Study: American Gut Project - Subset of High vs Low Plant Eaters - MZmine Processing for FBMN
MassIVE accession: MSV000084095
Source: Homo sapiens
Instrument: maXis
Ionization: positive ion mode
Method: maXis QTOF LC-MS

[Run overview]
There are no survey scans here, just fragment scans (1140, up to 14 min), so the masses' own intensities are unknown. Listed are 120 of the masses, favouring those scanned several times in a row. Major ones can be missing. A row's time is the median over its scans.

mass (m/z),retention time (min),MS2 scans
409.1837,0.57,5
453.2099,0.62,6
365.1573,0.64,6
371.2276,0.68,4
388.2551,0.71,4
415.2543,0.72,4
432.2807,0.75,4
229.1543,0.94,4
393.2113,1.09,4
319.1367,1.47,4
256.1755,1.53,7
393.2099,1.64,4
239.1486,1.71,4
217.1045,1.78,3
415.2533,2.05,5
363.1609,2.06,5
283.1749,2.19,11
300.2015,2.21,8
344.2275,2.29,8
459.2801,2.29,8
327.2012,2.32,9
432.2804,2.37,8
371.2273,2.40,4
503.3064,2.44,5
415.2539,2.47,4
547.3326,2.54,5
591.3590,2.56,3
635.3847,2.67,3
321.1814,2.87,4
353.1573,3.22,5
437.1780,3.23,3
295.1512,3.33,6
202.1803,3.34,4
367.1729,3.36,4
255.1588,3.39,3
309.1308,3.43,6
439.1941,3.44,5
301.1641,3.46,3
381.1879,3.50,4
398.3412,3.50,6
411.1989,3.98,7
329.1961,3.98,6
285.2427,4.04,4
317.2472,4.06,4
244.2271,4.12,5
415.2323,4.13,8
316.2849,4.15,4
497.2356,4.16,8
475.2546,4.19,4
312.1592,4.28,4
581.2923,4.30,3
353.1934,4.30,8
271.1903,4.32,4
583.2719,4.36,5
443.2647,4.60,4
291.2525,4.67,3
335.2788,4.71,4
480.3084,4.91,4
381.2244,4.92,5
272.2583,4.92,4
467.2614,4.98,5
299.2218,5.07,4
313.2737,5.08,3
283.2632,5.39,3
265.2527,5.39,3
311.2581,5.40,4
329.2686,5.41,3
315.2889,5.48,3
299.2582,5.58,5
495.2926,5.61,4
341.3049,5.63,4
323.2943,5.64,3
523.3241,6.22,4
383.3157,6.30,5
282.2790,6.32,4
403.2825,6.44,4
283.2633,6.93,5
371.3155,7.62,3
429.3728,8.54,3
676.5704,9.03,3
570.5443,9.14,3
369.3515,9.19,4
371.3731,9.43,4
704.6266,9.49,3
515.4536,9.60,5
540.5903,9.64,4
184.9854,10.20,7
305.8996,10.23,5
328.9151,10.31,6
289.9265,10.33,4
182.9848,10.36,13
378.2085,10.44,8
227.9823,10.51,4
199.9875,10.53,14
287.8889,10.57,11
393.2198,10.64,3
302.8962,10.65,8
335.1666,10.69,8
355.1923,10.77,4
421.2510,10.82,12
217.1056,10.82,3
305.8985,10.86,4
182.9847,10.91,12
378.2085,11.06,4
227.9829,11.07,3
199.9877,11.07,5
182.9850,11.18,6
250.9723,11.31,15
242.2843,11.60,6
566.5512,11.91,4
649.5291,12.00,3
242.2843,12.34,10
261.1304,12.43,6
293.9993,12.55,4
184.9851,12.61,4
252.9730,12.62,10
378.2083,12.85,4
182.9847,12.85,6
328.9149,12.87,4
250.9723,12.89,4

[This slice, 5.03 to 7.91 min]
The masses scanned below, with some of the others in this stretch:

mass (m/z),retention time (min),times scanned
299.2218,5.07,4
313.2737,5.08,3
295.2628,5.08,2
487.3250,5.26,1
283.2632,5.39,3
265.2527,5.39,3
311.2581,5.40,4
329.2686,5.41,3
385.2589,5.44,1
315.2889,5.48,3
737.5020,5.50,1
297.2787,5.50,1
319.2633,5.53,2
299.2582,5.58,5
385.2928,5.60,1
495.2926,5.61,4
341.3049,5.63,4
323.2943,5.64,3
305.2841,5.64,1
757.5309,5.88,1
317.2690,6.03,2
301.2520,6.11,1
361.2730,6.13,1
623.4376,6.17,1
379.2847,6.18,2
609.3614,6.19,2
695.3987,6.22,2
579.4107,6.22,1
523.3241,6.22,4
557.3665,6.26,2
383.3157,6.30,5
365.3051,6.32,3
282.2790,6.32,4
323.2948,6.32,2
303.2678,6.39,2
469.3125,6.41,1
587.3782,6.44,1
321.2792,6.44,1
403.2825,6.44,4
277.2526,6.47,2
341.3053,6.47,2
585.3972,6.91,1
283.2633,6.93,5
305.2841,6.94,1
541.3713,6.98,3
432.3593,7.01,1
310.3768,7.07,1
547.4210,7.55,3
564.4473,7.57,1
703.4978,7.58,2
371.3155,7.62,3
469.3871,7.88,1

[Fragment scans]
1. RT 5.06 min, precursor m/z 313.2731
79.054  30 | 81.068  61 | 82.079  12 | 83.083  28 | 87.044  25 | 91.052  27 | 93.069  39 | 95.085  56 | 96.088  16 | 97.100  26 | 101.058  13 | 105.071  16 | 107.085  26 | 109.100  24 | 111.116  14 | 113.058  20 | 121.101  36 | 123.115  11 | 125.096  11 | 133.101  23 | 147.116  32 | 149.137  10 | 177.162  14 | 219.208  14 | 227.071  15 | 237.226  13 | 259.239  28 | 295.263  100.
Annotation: Likely formula C19H36O3 ([M+H]+, ion C19H37O3+). Confidence 0.77.
Peak assignments: 79.054 C6H7+; 87.044 C4H7O2+; 93.069 C7H9+; 95.085 C7H11+; 97.100 C7H13+; 101.058 C5H9O2+; 107.085 C8H11+; 109.100 C8H13+; 111.116 C8H15+; 121.101 C9H13+; 125.096 C8H13O+ loss of C11H24O2; 133.101 C10H13+; 147.116 C11H15+; 295.263 C19H35O2+ loss of H2O

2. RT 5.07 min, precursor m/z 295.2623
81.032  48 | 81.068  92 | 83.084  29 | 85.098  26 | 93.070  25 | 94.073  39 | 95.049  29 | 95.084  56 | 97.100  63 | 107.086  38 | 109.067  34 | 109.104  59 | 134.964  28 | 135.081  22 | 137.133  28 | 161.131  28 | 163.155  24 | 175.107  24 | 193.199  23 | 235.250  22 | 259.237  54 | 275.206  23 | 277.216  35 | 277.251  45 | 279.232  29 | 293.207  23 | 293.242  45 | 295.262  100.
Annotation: Ion formula C19H35O2+; adduct and structure open. Much of the strong signal is not assigned to this ion.

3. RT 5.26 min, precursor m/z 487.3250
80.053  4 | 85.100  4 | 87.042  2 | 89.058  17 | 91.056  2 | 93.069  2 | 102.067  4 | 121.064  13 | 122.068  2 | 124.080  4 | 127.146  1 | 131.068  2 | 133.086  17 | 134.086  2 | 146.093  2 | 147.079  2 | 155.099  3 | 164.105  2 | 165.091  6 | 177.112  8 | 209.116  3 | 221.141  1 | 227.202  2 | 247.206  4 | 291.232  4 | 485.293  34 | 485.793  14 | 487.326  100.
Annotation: Low-mass fragments fit 165.091 C10H13O2+, 133.086 C6H13O3+, 121.064 C8H9O+, 93.069 C7H9+, 85.100 C6H13+. Often a marker: 133.086 (polyethylene glycol unit); isomers are possible.

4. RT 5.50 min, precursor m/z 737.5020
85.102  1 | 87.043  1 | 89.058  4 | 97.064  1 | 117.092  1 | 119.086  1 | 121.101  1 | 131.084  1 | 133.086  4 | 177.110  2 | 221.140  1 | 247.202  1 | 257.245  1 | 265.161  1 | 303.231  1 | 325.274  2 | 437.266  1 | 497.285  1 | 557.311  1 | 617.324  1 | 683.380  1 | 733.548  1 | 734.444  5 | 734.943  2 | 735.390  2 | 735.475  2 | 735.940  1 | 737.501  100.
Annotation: Ion formula probably C36H74NaO13+.

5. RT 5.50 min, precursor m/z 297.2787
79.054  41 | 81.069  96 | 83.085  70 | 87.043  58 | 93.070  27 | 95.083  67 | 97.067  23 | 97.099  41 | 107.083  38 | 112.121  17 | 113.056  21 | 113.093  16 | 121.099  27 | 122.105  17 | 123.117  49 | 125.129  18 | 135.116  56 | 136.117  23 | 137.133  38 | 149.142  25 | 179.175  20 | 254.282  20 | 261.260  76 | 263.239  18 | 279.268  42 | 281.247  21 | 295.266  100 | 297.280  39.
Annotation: Ion formula C19H37O2+; adduct and structure open.

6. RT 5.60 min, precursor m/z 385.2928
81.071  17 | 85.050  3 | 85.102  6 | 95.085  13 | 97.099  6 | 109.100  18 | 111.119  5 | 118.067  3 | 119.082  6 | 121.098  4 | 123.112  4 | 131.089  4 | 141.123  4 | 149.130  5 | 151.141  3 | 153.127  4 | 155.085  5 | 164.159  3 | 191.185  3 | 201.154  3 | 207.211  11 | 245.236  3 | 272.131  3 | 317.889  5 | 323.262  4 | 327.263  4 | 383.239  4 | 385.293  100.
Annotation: Low-mass fragments fit 155.085 C12H11+, 153.127 C10H17O+, 95.085 C7H11+.

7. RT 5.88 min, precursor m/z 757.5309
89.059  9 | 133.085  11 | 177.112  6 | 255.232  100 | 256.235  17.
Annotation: [M+H]+ of C38H76O14; a weak lead is CCCCCCCCCCCCCC(=O)OCCOCCOCCOCCOCCOCCOCCOCCOCCOCCOCCOCCO or something close to it. Confidence 0.52.
Possible structures for C38H76O14 [M+H]+ (probability): CCCCCCCCCCCCCC(=O)OCCOCCOCCOCCOCCOCCOCCOCCOCCOCCOCCOCCO: 0.43; something else: 0.57
Peak assignments: 89.059 C4H9O2+; 133.085 C6H13O3+; 177.112 C8H17O4+; 255.232 C16H31O2+

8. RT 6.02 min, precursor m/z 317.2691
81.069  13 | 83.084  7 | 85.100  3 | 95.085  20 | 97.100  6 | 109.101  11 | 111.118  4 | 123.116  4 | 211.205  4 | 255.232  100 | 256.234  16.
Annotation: [M+H]+ of C18H36O4; a weak lead is 2-(2-hydroxyethoxy)ethyl tetradecanoate, CCCCCCCCCCCCCC(=O)OCCOCCO or something close to it. This scan alone may not settle the call. Confidence 0.56.
Peak assignments: 81.069 C6H9+; 95.085 C7H11+; 97.100 C7H13+; 109.101 C8H13+; 255.232 C16H31O2+ loss of C2H6O2

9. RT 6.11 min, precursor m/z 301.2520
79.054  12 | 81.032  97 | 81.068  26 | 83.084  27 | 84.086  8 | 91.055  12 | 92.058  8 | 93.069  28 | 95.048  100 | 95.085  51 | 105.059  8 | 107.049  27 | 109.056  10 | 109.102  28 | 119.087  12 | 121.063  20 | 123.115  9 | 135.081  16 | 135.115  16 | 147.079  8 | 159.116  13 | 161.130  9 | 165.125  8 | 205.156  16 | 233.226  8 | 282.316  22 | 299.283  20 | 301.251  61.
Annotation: Ion formula C21H33O+; adduct and structure open. This scan alone may not settle the call. Confidence 0.96.
Possible structures for C21H32O [M+H]+ (probability): 2-[(1E,8Z,11Z)-heptadeca-1,8,11-trienyl]furan, CCCCCC=CCC=CCCCCCC=Cc1ccco1: 0.17; something else: 0.83
Peak assignments: 79.054 C6H7+; 81.032 C5H5O+; 81.068 C6H9+; 93.069 C7H9+; 95.048 C6H7O+; 95.085 C7H11+; 107.049 C7H7O+ loss of C14H26; 109.102 C8H13+ loss of C13H20O; 121.063 C8H9O+ loss of C13H24; 147.079 C10H11O+ loss of C11H22; 159.116 C12H15+ loss of C9H18O; 233.226 C17H29+ loss of C4H4O; 301.251 C21H33O+ precursor

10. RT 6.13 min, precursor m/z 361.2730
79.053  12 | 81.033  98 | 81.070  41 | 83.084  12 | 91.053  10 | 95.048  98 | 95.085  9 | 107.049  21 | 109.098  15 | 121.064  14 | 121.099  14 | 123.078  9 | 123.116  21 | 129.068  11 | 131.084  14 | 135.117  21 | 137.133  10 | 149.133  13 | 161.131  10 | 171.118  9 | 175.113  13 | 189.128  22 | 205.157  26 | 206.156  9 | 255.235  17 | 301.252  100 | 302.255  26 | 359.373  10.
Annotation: Ion formula probably C23H37O3+. Confidence 0.78.
Peak assignments: 81.033 C5H5O+; 81.070 C6H9+; 83.084 C6H11+; 95.048 C6H7O+; 95.085 C7H11+; 107.049 C7H7O+; 121.064 C8H9O+; 123.116 C9H15+; 131.084 C10H11+; 135.117 C10H15+; 137.133 C10H17+; 161.131 C12H17+; 205.157 C14H21O+ loss of C9H16O2; 301.252 C21H33O+ loss of C2H4O2

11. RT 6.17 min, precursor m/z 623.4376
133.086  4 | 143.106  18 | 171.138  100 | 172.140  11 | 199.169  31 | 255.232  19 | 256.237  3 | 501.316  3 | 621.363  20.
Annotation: Low-mass fragments fit 171.138 C10H19O2+. Tentative formulas, best first: C33H59N4O7+, score 0.12.

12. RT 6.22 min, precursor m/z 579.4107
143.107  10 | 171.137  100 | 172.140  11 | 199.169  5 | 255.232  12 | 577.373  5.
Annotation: [M+H]+ of C30H58O10; a weak lead is CCCCCCCC(=O)OCCOCCOCCOCCOCCOCCOCCOC(=O)CCCCCCC or something close to it. Confidence 0.51.
Possible structures for C30H58O10 [M+H]+ (probability): CCCCCCCC(=O)OCCOCCOCCOCCOCCOCCOCCOC(=O)CCCCCCC: 0.40; CCCCCCCC(=O)OCCOCCOCCOCCOCCOCCOCCOC(=O)C(CC)CCCC: 0.12; CCCCCCCCCC(=O)OCCOCCOCCOCCOCCOCCOCCOC(=O)CCCCC: 0.07; CCCCC(CC)C(=O)OCCOCCOCCOCCOCCOCCOCCOC(=O)C(CC)CCCC: 0.04; something else: 0.37
Peak assignments: 143.107 C8H15O2+; 171.137 C10H19O2+; 199.169 C12H23O2+; 255.232 C16H31O2+

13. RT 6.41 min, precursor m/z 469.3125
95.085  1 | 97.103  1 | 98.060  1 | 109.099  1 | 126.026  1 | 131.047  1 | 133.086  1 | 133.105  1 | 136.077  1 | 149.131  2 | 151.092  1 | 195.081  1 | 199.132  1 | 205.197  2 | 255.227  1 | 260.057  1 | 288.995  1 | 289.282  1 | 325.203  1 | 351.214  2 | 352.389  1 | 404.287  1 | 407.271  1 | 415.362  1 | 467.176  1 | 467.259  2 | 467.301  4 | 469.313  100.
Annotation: Low-mass fragments fit 149.131 C11H17+, 133.086 C6H13O3+, 98.060 C5H8NO+, 95.085 C7H11+. Often a marker: 133.086 (polyethylene glycol unit); isomers are possible.

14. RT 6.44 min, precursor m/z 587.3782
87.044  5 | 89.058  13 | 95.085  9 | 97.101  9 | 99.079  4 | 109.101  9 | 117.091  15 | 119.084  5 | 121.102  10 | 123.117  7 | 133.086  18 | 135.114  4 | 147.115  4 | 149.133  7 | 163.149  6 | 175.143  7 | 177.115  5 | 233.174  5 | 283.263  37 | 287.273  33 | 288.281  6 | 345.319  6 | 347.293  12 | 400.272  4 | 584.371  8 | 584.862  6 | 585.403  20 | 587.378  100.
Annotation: Low-mass fragments fit 133.086 C6H13O3+, 117.091 C6H13O2+, 109.101 C8H13+, 97.101 C7H13+, 95.085 C7H11+, 87.044 C4H7O2+. Often a marker: 133.086 (polyethylene glycol unit); isomers are possible.

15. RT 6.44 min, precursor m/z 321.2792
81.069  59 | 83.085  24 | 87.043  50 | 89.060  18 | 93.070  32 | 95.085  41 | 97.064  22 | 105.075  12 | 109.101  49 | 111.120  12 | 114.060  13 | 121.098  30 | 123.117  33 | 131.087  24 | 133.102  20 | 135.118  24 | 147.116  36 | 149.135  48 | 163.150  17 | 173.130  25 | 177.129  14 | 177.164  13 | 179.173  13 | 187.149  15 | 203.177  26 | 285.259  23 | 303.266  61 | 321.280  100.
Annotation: Mass differences fit H2O to 303.266. Low-mass fragments fit 147.116 C11H15+, 123.117 C9H15+, 109.101 C8H13+, 95.085 C7H11+, 93.070 C7H9+, 83.085 C6H11+, 81.069 C6H9+.

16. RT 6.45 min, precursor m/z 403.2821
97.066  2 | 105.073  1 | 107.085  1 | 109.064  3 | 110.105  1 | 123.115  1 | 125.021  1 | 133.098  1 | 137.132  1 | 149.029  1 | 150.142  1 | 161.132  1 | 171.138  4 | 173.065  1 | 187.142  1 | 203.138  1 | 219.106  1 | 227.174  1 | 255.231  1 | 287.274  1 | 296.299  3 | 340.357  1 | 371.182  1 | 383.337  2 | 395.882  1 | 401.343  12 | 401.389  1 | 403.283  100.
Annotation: Low-mass fragments fit 171.138 C10H19O2+, 161.132 C12H17+, 137.132 C10H17+, 107.085 C8H11+.

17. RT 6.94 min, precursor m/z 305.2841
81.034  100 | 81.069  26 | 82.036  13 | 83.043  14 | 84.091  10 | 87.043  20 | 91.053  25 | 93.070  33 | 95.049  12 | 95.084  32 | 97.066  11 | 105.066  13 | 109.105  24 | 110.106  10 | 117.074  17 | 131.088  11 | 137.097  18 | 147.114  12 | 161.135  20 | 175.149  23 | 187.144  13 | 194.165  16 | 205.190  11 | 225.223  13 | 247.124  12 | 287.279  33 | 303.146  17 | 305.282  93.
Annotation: Ion formula C21H37O+; adduct and structure open.

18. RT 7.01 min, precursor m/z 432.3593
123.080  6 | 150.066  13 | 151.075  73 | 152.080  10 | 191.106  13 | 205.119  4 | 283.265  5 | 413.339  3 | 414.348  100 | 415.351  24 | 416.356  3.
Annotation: Mass differences fit H2O to 414.348. Low-mass fragments fit 123.080 C8H11O+.

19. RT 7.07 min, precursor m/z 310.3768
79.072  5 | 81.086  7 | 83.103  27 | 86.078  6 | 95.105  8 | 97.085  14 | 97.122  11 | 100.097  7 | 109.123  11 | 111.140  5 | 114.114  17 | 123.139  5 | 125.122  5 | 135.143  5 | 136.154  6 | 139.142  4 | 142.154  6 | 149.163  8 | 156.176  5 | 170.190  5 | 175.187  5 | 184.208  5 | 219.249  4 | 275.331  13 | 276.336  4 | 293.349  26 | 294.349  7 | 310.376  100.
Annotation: Mass differences fit NH3 to 293.349.

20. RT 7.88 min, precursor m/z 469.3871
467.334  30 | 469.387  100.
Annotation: Ion formula probably C26H54NaO5+. This ion alone may not settle the call.

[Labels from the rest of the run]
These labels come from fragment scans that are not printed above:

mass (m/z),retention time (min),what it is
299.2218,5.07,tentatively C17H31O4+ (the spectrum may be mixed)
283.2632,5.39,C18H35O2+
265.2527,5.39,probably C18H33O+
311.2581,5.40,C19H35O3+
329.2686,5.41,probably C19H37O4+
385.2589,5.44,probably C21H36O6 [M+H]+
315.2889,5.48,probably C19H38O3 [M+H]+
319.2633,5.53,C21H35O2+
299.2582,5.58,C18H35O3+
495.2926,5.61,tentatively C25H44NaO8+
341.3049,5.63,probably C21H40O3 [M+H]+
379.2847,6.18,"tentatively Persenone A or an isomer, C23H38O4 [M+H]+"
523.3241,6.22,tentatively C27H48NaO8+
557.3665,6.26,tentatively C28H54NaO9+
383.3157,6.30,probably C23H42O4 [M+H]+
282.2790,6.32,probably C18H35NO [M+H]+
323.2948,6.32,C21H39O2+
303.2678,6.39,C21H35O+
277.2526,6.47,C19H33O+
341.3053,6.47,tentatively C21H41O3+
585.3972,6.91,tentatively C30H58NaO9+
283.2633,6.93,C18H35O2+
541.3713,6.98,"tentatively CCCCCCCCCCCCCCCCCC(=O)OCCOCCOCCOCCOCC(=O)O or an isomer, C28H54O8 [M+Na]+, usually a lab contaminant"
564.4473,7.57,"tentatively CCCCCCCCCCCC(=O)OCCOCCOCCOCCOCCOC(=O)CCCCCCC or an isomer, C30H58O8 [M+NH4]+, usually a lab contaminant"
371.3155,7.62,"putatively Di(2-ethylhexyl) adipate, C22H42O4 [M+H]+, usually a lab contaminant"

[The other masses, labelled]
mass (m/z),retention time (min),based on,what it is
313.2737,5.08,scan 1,probably C19H36O3 [M+H]+
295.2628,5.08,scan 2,probably C19H35O2+ (the spectrum may be mixed)
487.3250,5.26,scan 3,unlabelled
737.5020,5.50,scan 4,tentatively C36H74NaO13+
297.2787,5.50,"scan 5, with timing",probably [M+H-H2O]+ of the molecule that gives 315.2889 (C19H38O3)
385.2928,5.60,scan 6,unlabelled
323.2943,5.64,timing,probably [M+H-H2O]+ of the molecule that gives 341.3049 (C21H40O3)
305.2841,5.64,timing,probably [M+H-2H2O]+ of the molecule that gives 341.3049 (C21H40O3)
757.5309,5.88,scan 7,"tentatively CCCCCCCCCCCCCC(=O)OCCOCCOCCOCCOCCOCCOCCOCCOCCOCCOCCOCCO or an isomer, C38H76O14 [M+H]+, usually a lab contaminant"
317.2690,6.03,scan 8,"tentatively 2-(2-hydroxyethoxy)ethyl tetradecanoate or an isomer, C18H36O4 [M+H]+, usually a lab contaminant"
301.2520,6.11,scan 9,probably C21H33O+
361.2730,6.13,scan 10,tentatively C23H37O3+
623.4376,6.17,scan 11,unlabelled
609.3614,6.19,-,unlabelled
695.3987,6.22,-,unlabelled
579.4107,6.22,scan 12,"tentatively CCCCCCCC(=O)OCCOCCOCCOCCOCCOCCOCCOC(=O)CCCCCCC or an isomer, C30H58O10 [M+H]+, usually a lab contaminant"
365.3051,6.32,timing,probably [M+H-H2O]+ of the molecule that gives 383.3157 (C23H42O4)
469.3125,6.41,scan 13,unlabelled
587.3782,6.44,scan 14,unlabelled
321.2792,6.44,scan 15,unlabelled
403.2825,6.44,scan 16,unlabelled
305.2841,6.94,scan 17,probably C21H37O+
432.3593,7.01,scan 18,unlabelled
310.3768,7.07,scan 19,unlabelled
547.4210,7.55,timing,"probably [M+H]+ of the molecule that gives 564.4473 (tentatively CCCCCCCCCCCC(=O)OCCOCCOCCOCCOCCOC(=O)CCCCCCC or an isomer), usually a lab contaminant"
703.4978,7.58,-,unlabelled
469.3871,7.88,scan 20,tentatively C26H54NaO5+

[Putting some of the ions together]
- At 5.48 min, 2 masses probably come from one molecule, C19H38O3: 315.2889 [M+H]+ and 297.2787 [M+H-H2O]+.
- At 5.63 min, 3 masses probably come from one molecule, C21H40O3: 341.3049 [M+H]+, 323.2943 [M+H-H2O]+ and 305.2841 [M+H-2H2O]+.
- At 6.30 min, 2 masses probably come from one molecule, C23H42O4: 383.3157 [M+H]+ and 365.3051 [M+H-H2O]+.
- At 7.57 min, 2 masses probably come from one molecule, tentatively CCCCCCCCCCCC(=O)OCCOCCOCCOCCOCCOC(=O)CCCCCCC or an isomer (C30H58O8), usually a lab contaminant: 564.4473 [M+NH4]+ and 547.4210 [M+H]+.